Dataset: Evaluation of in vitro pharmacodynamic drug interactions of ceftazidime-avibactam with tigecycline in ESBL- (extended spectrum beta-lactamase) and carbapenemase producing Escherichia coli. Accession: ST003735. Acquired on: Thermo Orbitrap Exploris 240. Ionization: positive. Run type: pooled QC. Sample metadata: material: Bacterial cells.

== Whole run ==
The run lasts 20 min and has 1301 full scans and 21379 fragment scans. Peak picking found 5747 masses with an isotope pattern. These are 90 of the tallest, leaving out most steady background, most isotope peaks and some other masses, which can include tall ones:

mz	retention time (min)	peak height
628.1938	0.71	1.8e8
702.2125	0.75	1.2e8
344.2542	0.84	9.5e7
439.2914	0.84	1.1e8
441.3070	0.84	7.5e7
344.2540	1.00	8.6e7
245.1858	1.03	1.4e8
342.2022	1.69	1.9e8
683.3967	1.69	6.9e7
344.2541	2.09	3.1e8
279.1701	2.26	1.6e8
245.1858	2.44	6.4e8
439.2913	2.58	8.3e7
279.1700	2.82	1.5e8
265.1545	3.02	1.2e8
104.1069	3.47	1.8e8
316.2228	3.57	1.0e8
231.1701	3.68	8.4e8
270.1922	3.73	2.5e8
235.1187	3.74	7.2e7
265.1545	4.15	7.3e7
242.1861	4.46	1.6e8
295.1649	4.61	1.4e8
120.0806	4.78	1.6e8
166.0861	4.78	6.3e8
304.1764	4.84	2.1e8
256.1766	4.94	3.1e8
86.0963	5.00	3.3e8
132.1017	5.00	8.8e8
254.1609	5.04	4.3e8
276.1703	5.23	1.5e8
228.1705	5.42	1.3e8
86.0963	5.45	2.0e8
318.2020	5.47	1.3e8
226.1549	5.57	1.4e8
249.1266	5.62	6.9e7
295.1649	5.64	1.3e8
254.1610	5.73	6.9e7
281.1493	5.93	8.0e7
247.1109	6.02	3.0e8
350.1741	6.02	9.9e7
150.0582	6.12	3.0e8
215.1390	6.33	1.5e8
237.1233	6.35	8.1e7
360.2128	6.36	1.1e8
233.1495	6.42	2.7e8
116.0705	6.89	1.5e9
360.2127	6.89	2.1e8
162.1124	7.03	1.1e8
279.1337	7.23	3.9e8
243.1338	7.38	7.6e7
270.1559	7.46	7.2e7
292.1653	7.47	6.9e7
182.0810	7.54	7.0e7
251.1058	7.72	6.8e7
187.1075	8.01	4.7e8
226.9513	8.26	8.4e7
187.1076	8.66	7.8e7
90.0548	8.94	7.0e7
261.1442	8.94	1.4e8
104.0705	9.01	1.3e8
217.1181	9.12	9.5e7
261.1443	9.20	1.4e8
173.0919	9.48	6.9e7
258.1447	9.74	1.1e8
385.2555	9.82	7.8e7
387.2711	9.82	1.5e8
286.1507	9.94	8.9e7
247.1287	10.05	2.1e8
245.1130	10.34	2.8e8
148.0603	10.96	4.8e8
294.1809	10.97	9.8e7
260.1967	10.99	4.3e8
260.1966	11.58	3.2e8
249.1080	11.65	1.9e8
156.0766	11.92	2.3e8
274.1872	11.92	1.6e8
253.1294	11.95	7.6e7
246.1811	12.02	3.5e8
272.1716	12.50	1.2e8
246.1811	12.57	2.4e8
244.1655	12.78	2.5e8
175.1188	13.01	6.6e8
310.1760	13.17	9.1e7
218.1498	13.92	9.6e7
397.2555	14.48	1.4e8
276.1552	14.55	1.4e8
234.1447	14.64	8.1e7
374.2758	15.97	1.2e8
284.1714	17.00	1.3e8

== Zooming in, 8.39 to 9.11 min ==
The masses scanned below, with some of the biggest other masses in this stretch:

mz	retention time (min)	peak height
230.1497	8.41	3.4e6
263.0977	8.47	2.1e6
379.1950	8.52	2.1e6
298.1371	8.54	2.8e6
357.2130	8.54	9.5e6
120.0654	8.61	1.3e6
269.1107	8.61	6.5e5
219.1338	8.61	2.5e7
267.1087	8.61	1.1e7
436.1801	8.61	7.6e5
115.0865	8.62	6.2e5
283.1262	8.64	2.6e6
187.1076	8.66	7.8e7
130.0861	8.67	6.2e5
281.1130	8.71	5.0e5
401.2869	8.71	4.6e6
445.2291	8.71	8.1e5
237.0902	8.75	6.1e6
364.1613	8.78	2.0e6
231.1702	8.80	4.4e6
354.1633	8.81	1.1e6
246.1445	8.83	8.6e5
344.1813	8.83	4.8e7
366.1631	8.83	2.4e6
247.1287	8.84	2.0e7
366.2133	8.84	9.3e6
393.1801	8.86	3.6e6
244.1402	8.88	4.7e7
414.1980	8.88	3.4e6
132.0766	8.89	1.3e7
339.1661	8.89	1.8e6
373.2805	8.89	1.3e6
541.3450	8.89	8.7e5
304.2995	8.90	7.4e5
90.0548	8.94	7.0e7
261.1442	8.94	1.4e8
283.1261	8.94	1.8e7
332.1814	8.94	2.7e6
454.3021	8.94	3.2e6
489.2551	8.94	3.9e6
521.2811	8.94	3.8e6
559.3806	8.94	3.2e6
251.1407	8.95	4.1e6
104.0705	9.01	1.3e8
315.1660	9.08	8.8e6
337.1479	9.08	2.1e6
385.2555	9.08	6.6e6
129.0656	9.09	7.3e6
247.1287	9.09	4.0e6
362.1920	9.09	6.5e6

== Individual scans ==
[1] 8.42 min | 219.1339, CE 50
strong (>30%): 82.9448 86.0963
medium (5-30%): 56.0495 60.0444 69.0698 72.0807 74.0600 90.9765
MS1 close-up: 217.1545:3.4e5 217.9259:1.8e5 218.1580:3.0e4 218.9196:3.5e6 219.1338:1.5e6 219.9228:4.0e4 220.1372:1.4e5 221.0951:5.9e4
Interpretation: Ion C9H19N2O4+, likely [M+H]+ of C9H18N2O4; structure open. Some main peaks are unassigned, so the spectrum may be mixed. The spectrum may be mixed.

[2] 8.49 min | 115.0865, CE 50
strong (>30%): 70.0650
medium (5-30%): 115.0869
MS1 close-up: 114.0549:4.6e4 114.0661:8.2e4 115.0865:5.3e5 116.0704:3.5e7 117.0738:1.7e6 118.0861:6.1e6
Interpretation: Neutral losses: CH3NO to 70.0650. By mass alone: 70.0650 C4H8N+. Often a marker: 70.0650 (proline immonium); isomers are possible. No confident formula. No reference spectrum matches.

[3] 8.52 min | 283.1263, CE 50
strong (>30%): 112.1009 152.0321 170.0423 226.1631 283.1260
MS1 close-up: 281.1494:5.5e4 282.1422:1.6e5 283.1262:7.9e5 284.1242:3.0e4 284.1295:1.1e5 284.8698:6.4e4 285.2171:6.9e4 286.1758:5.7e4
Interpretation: Ion C11H20N2NaO5+, likely [M+Na]+ of C11H20N2O5; structure open. Class: Carboxylic acids and derivatives.
Peaks:
  152.0321 C5H7NNaO3+
  170.0423 C5H9NNaO4+
  283.1260 precursor
Possible structures for C11H20N2O5 [M+Na]+ (probability):
  gamma-Glutamylleucine, CC(C)CC(NC(=O)CCC(N)C(=O)O)C(=O)O 14%
  Leu-Glu, CC(C)CC(N)C(=O)NC(CCC(=O)O)C(=O)O 4%
  2-(3-methylbutylcarbamoylamino)pentanedioic acid, CC(C)CCNC(=O)NC(CCC(=O)O)C(=O)O 3%
  2-(pentylcarbamoylamino)pentanedioic acid, CCCCCNC(=O)NC(CCC(=O)O)C(=O)O 3%
  none of these 76%

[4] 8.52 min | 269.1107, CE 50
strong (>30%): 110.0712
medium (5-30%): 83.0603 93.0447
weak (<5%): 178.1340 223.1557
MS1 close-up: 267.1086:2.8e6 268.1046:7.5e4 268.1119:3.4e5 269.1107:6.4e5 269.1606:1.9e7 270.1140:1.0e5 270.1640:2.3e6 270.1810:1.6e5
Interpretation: The ion is C10H18N2NaO5+. This ion alone may not settle the call. The spectrum may be mixed.

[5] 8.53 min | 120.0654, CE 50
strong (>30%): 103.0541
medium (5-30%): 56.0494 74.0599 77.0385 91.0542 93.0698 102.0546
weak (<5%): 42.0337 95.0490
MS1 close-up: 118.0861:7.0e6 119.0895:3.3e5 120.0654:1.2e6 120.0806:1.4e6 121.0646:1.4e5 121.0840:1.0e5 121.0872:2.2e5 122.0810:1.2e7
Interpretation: The ion is C4H10NO3+. The spectrum may be mixed.

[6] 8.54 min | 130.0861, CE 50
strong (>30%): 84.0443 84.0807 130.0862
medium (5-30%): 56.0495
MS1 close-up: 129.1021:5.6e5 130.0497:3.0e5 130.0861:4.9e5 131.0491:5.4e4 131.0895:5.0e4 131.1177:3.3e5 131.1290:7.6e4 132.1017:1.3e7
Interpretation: Tentatively Pipecolic acid, O=C(O)C1CCCCN1 (C6H11NO2, [M+H]+).
Peaks:
  56.0495 C3H6N+ (C3H6O2 lost)
  84.0443 C4H6NO+ (C2H6O lost)
  84.0807 C5H10N+ (CH2O2 lost)
  130.0862 precursor
Possible structures for C6H11NO2 [M+H]+ (probability):
  Pipecolic acid, O=C(O)C1CCCCN1 70%
  none of these 30%

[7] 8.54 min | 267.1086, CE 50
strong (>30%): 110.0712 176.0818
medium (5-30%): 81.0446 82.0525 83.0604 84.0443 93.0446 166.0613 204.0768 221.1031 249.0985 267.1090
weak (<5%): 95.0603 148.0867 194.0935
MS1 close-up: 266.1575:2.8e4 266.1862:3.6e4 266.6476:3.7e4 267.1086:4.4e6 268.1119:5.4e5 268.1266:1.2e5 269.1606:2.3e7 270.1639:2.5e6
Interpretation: [M+H]+ of C11H14N4O4; a weak lead is O=C1CCC(C(=O)NC(Cc2cnc[nH]2)C(=O)O)N1 or something close to it. Class: Carboxylic acids and derivatives.
Peaks:
  81.0446 C4H5N2+
  83.0604 C4H7N2+
  84.0443 C4H6NO+
  93.0446 C5H5N2+
  95.0603 C5H7N2+
  110.0712 C5H8N3+
  148.0867 C8H10N3+
  166.0613 C7H8N3O2+
  176.0818 C9H10N3O+ (C2H5NO3 lost)
  204.0768 C10H10N3O2+ (CH5NO2 lost)
  221.1031 C10H13N4O2+ (CH2O2 lost)
  249.0985 C11H13N4O3+ (H2O lost)
  267.1090 precursor
Possible structures for C11H14N4O4 [M+H]+ (probability):
  O=C1CCC(C(=O)NC(Cc2cnc[nH]2)C(=O)O)N1 36%
  none of these 64%

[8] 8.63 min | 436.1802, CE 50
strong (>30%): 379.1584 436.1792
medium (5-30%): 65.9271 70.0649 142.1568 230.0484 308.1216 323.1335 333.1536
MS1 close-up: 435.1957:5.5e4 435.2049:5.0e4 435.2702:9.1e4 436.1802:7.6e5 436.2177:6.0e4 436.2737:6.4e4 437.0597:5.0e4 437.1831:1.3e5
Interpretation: Ion C17H27N5NaO7+, likely [M+Na]+ of C17H27N5O7; structure open. Class: Polypeptides.
Peaks:
  70.0649 C4H8N+
  308.1216 C12H19N3NaO5+
  333.1536 C14H22N4NaO4+
  379.1584 C15H24N4NaO6+ (C2H3NO lost)
  436.1792 precursor
Possible structures for C17H27N5O7 [M+Na]+ (probability):
  CC(=O)NC(C)C(=O)N1CCCC1C(=O)NCC(=O)NC(C)C(=O)NCC(=O)O (in silico) 14%
  none of these 86%

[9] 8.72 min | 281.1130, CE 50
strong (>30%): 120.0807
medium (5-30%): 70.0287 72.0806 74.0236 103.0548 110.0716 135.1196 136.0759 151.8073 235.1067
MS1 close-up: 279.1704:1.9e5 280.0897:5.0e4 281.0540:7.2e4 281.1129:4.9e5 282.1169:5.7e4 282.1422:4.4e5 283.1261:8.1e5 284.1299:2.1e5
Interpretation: Ion C13H17N2O5+, likely [M+H]+ of C13H16N2O5; structure open.
Peaks:
  70.0287 C3H4NO+
  72.0806 C4H10N+
  74.0236 C2H4NO2+
  103.0548 C8H7+
  120.0807 C8H10N+
  136.0759 C8H10NO+
  235.1067 C12H15N2O3+ (CH2O2 lost)
Possible structures for C13H16N2O5 [M+H]+ (probability):
  beta-aspartyl-phenylalanine, NC(CC(=O)NC(Cc1ccccc1)C(=O)O)C(=O)O 12%
  Asp-Phe, NC(CC(=O)O)C(=O)NC(Cc1ccccc1)C(=O)O 9%
  none of these 79%

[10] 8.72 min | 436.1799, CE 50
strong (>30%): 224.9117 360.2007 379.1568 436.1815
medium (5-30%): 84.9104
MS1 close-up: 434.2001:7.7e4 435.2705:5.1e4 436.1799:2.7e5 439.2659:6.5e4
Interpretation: The ion is C17H27N5NaO7+. This scan alone may not settle the call.

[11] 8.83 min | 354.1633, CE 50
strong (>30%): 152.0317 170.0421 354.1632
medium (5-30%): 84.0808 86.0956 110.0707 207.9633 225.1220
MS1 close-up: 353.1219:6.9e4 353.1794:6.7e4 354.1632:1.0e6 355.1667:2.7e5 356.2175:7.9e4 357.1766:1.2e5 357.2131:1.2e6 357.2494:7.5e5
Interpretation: Ion C14H25N3NaO6+, likely [M+Na]+ of C14H25N3O6; structure open.
Peaks:
  84.0808 C5H10N+
  86.0956 C5H12N+
  110.0707 C5H8N3+
  152.0317 C5H7NNaO3+
  170.0421 C5H9NNaO4+
  354.1632 precursor

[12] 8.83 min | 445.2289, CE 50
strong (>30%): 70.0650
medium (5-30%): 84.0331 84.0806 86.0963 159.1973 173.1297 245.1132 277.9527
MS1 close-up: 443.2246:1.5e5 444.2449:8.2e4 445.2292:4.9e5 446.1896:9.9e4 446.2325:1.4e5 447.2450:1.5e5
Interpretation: Ion C19H33N4O8+, likely [M+H]+ of C19H32N4O8; structure open. Class: Polypeptides.
Peaks:
  70.0650 C4H8N+
  84.0806 C5H10N+
  86.0963 C5H12N+
  245.1132 C10H17N2O5+

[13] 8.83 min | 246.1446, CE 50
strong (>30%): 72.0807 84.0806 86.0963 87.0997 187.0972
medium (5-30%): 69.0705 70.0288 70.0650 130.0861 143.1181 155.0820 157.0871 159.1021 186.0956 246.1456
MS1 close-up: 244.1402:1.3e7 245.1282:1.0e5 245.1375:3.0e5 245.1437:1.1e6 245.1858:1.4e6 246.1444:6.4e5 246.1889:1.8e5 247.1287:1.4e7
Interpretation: Ion C10H20N3O4+, likely [M+H]+ of C10H19N3O4; structure open.
Peaks:
  69.0705 C5H9+
  70.0288 C3H4NO+
  70.0650 C4H8N+
  72.0807 C4H10N+
  84.0806 C5H10N+
  86.0963 C5H12N+
  130.0861 C6H12NO2+
  143.1181 C7H15N2O+
  155.0820 C7H11N2O2+ (C3H9NO2 lost)
  159.1021 C8H15O3+ (C2H5N3O lost)
  187.0972 C9H15O4+ (CH5N3 lost)
  246.1456 precursor

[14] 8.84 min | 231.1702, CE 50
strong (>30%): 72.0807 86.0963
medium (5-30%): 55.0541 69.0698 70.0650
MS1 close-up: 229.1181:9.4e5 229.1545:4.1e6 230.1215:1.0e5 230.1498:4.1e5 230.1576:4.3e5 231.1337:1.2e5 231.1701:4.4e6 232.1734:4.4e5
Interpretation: Level 2: ValylIsoleucine | C11H22N2O3 | [M+H]+ | CCC(C)C(NC(=O)C(N)C(C)C)C(=O)O Regioisomers cannot be ruled out by MS2. Class: Carboxylic acids and derivatives.
Peaks:
  55.0541 C4H7+
  70.0650 C4H8N+
  72.0807 C4H10N+
  86.0963 C5H12N+

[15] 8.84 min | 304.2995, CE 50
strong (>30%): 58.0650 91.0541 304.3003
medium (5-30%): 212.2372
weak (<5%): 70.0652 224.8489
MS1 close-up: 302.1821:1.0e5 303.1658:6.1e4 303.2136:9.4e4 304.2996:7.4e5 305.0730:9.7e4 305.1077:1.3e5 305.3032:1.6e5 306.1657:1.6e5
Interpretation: [M]+ of C21H38N: Benzododecinium, CCCCCCCCCCCC[N+](C)(C)Cc1ccccc1, or an isomer much like it. Class: Benzene and substituted derivatives.
Peaks:
  58.0650 C3H8N+
  91.0541 C7H7+
  212.2372 C14H30N+ (C7H8 lost)
  304.3003 precursor

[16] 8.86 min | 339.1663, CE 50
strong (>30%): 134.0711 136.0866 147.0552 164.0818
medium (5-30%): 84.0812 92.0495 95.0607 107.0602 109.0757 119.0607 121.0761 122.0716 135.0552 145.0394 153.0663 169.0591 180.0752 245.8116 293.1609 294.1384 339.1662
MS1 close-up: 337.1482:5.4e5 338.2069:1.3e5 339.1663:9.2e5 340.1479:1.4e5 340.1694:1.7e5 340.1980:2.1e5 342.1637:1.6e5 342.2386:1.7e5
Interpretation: Ion C15H23N4O5+, likely [M+H]+ of C15H22N4O5; structure open. Class: Carboxylic acids and derivatives.
Peaks:
  84.0812 C5H10N+
  92.0495 C6H6N+
  95.0607 C5H7N2+
  107.0602 C6H7N2+
  109.0757 C6H9N2+
  119.0607 C7H7N2+
  121.0761 C7H9N2+
  122.0716 C6H8N3+
  134.0711 C7H8N3+
  135.0552 C7H7N2O+
  136.0866 C7H10N3+
  145.0394 C8H5N2O+
  147.0552 C8H7N2O+
  153.0663 C7H9N2O2+
  164.0818 C8H10N3O+
  293.1609 C14H21N4O3+ (CH2O2 lost)
  339.1662 precursor

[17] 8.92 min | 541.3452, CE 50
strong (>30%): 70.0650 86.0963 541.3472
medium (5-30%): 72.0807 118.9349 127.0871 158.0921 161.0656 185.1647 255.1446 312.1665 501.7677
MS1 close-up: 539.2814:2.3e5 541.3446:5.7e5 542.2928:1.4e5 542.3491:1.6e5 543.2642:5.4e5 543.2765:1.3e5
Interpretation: Ion C24H45N8O6+, likely [M+H]+ of C24H44N8O6; structure open. Class: Polypeptides.
Peaks:
  70.0650 C4H8N+
  72.0807 C4H10N+
  86.0963 C5H12N+
  127.0871 C6H11N2O+
  158.0921 C6H12N3O2+
  185.1647 C10H21N2O+
  255.1446 C11H19N4O3+
  312.1665 C13H22N5O4+
  541.3472 precursor

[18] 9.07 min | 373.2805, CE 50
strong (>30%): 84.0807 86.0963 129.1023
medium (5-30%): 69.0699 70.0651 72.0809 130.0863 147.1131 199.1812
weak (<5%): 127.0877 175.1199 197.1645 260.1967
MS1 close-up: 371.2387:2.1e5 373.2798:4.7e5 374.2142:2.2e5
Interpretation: [M+H]+ of C18H36N4O4; a weak lead is Leu-Lys-Leu, CC(C)CC(N)C(=O)NC(CCCCN)C(=O)NC(CC(C)C)C(=O)O or something close to it. Class: Polypeptides.
Peaks:
  69.0699 C5H9+
  70.0651 C4H8N+
  72.0809 C4H10N+
  84.0807 C5H10N+
  86.0963 C5H12N+
  129.1023 C6H13N2O+
  130.0863 C6H12NO2+
  147.1131 C6H15N2O2+
  197.1645 C11H21N2O+
  199.1812 C11H23N2O+

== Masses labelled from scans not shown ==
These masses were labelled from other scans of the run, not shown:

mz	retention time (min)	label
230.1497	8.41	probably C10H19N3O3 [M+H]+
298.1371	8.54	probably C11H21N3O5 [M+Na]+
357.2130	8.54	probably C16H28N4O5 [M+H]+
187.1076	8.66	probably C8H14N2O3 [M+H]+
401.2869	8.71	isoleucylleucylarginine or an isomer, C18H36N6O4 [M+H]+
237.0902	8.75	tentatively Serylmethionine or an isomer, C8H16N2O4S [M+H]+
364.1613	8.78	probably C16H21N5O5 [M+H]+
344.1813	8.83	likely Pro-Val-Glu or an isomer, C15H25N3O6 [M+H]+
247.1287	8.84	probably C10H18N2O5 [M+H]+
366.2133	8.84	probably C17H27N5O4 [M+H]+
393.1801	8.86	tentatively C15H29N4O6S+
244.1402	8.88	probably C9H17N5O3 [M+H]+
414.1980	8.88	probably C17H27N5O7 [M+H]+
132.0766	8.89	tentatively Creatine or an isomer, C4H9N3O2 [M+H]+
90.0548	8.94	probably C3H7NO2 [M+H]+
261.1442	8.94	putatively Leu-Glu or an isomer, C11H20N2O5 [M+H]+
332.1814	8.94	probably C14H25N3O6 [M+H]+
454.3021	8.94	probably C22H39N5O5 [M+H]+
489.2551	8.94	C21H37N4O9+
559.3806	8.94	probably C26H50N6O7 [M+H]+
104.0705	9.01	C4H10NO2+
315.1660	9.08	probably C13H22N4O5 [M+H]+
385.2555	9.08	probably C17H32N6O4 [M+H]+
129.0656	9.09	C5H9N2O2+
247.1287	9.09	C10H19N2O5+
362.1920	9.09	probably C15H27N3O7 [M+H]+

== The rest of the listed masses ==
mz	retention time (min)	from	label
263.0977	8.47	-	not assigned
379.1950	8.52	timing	probably [M+Na]+ of the molecule that gives 357.2130 (C16H28N4O5)
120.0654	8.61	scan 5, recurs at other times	probably C4H10NO3+ (the spectrum may be mixed) (perhaps background, or a peak's tail)
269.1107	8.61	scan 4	probably C10H18N2NaO5+ (the spectrum may be mixed)
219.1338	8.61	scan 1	probably C9H18N2O4 [M+H]+ (the spectrum may be mixed)
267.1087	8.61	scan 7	tentatively O=C1CCC(C(=O)NC(Cc2cnc[nH]2)C(=O)O)N1 or an isomer, C11H14N4O4 [M+H]+
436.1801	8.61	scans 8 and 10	probably C17H27N5O7 [M+Na]+
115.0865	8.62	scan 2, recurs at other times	not assigned (perhaps background, or a peak's tail)
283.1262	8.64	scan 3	probably C11H20N2O5 [M+Na]+
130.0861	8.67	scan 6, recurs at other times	tentatively Pipecolic acid, C6H11NO2 [M+H]+ (perhaps background, or a peak's tail)
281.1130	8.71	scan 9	probably C13H16N2O5 [M+H]+
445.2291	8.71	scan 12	probably C19H32N4O8 [M+H]+
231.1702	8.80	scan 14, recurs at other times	putatively ValylIsoleucine or an isomer, C11H22N2O3 [M+H]+ (perhaps background, or a peak's tail)
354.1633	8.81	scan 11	probably C14H25N3O6 [M+Na]+
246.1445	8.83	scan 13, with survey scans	probably an isotope peak of 244.1402, and not the ion that its scan alone suggests
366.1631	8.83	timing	probably [M+Na]+ of the molecule that gives 344.1813 (likely Pro-Val-Glu or an isomer)
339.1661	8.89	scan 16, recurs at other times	probably C15H22N4O5 [M+H]+ (perhaps background, or a peak's tail)
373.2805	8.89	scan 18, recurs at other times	tentatively Leu-Lys-Leu or an isomer, C18H36N4O4 [M+H]+ (perhaps background, or a peak's tail)
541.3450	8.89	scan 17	probably C24H44N8O6 [M+H]+
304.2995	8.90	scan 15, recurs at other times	Benzododecinium or an isomer, C21H38N [M]+, usually a lab contaminant (perhaps background, or a peak's tail)
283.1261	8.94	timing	probably [M+Na]+ of the molecule that gives 261.1442 (putatively Leu-Glu or an isomer)
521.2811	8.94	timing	probably [2M+H]+ of the molecule that gives 261.1442 (putatively Leu-Glu or an isomer)
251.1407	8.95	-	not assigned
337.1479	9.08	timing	probably [M+Na]+ of the molecule that gives 315.1660 (C13H22N4O5)

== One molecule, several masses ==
- At 8.54 min, 2 masses probably come from one molecule, C16H28N4O5: 357.2130 [M+H]+ and 379.1950 [M+Na]+.
- At 8.83 min, 2 masses probably come from one molecule, likely Pro-Val-Glu or an isomer (C15H25N3O6): 344.1813 [M+H]+ and 366.1631 [M+Na]+.
- At 8.94 min, 3 masses probably come from one molecule, putatively Leu-Glu or an isomer (C11H20N2O5): 261.1442 [M+H]+, 283.1261 [M+Na]+ and 521.2811 [2M+H]+.
- At 9.08 min, 2 masses probably come from one molecule, C13H22N4O5: 315.1660 [M+H]+ and 337.1479 [M+Na]+.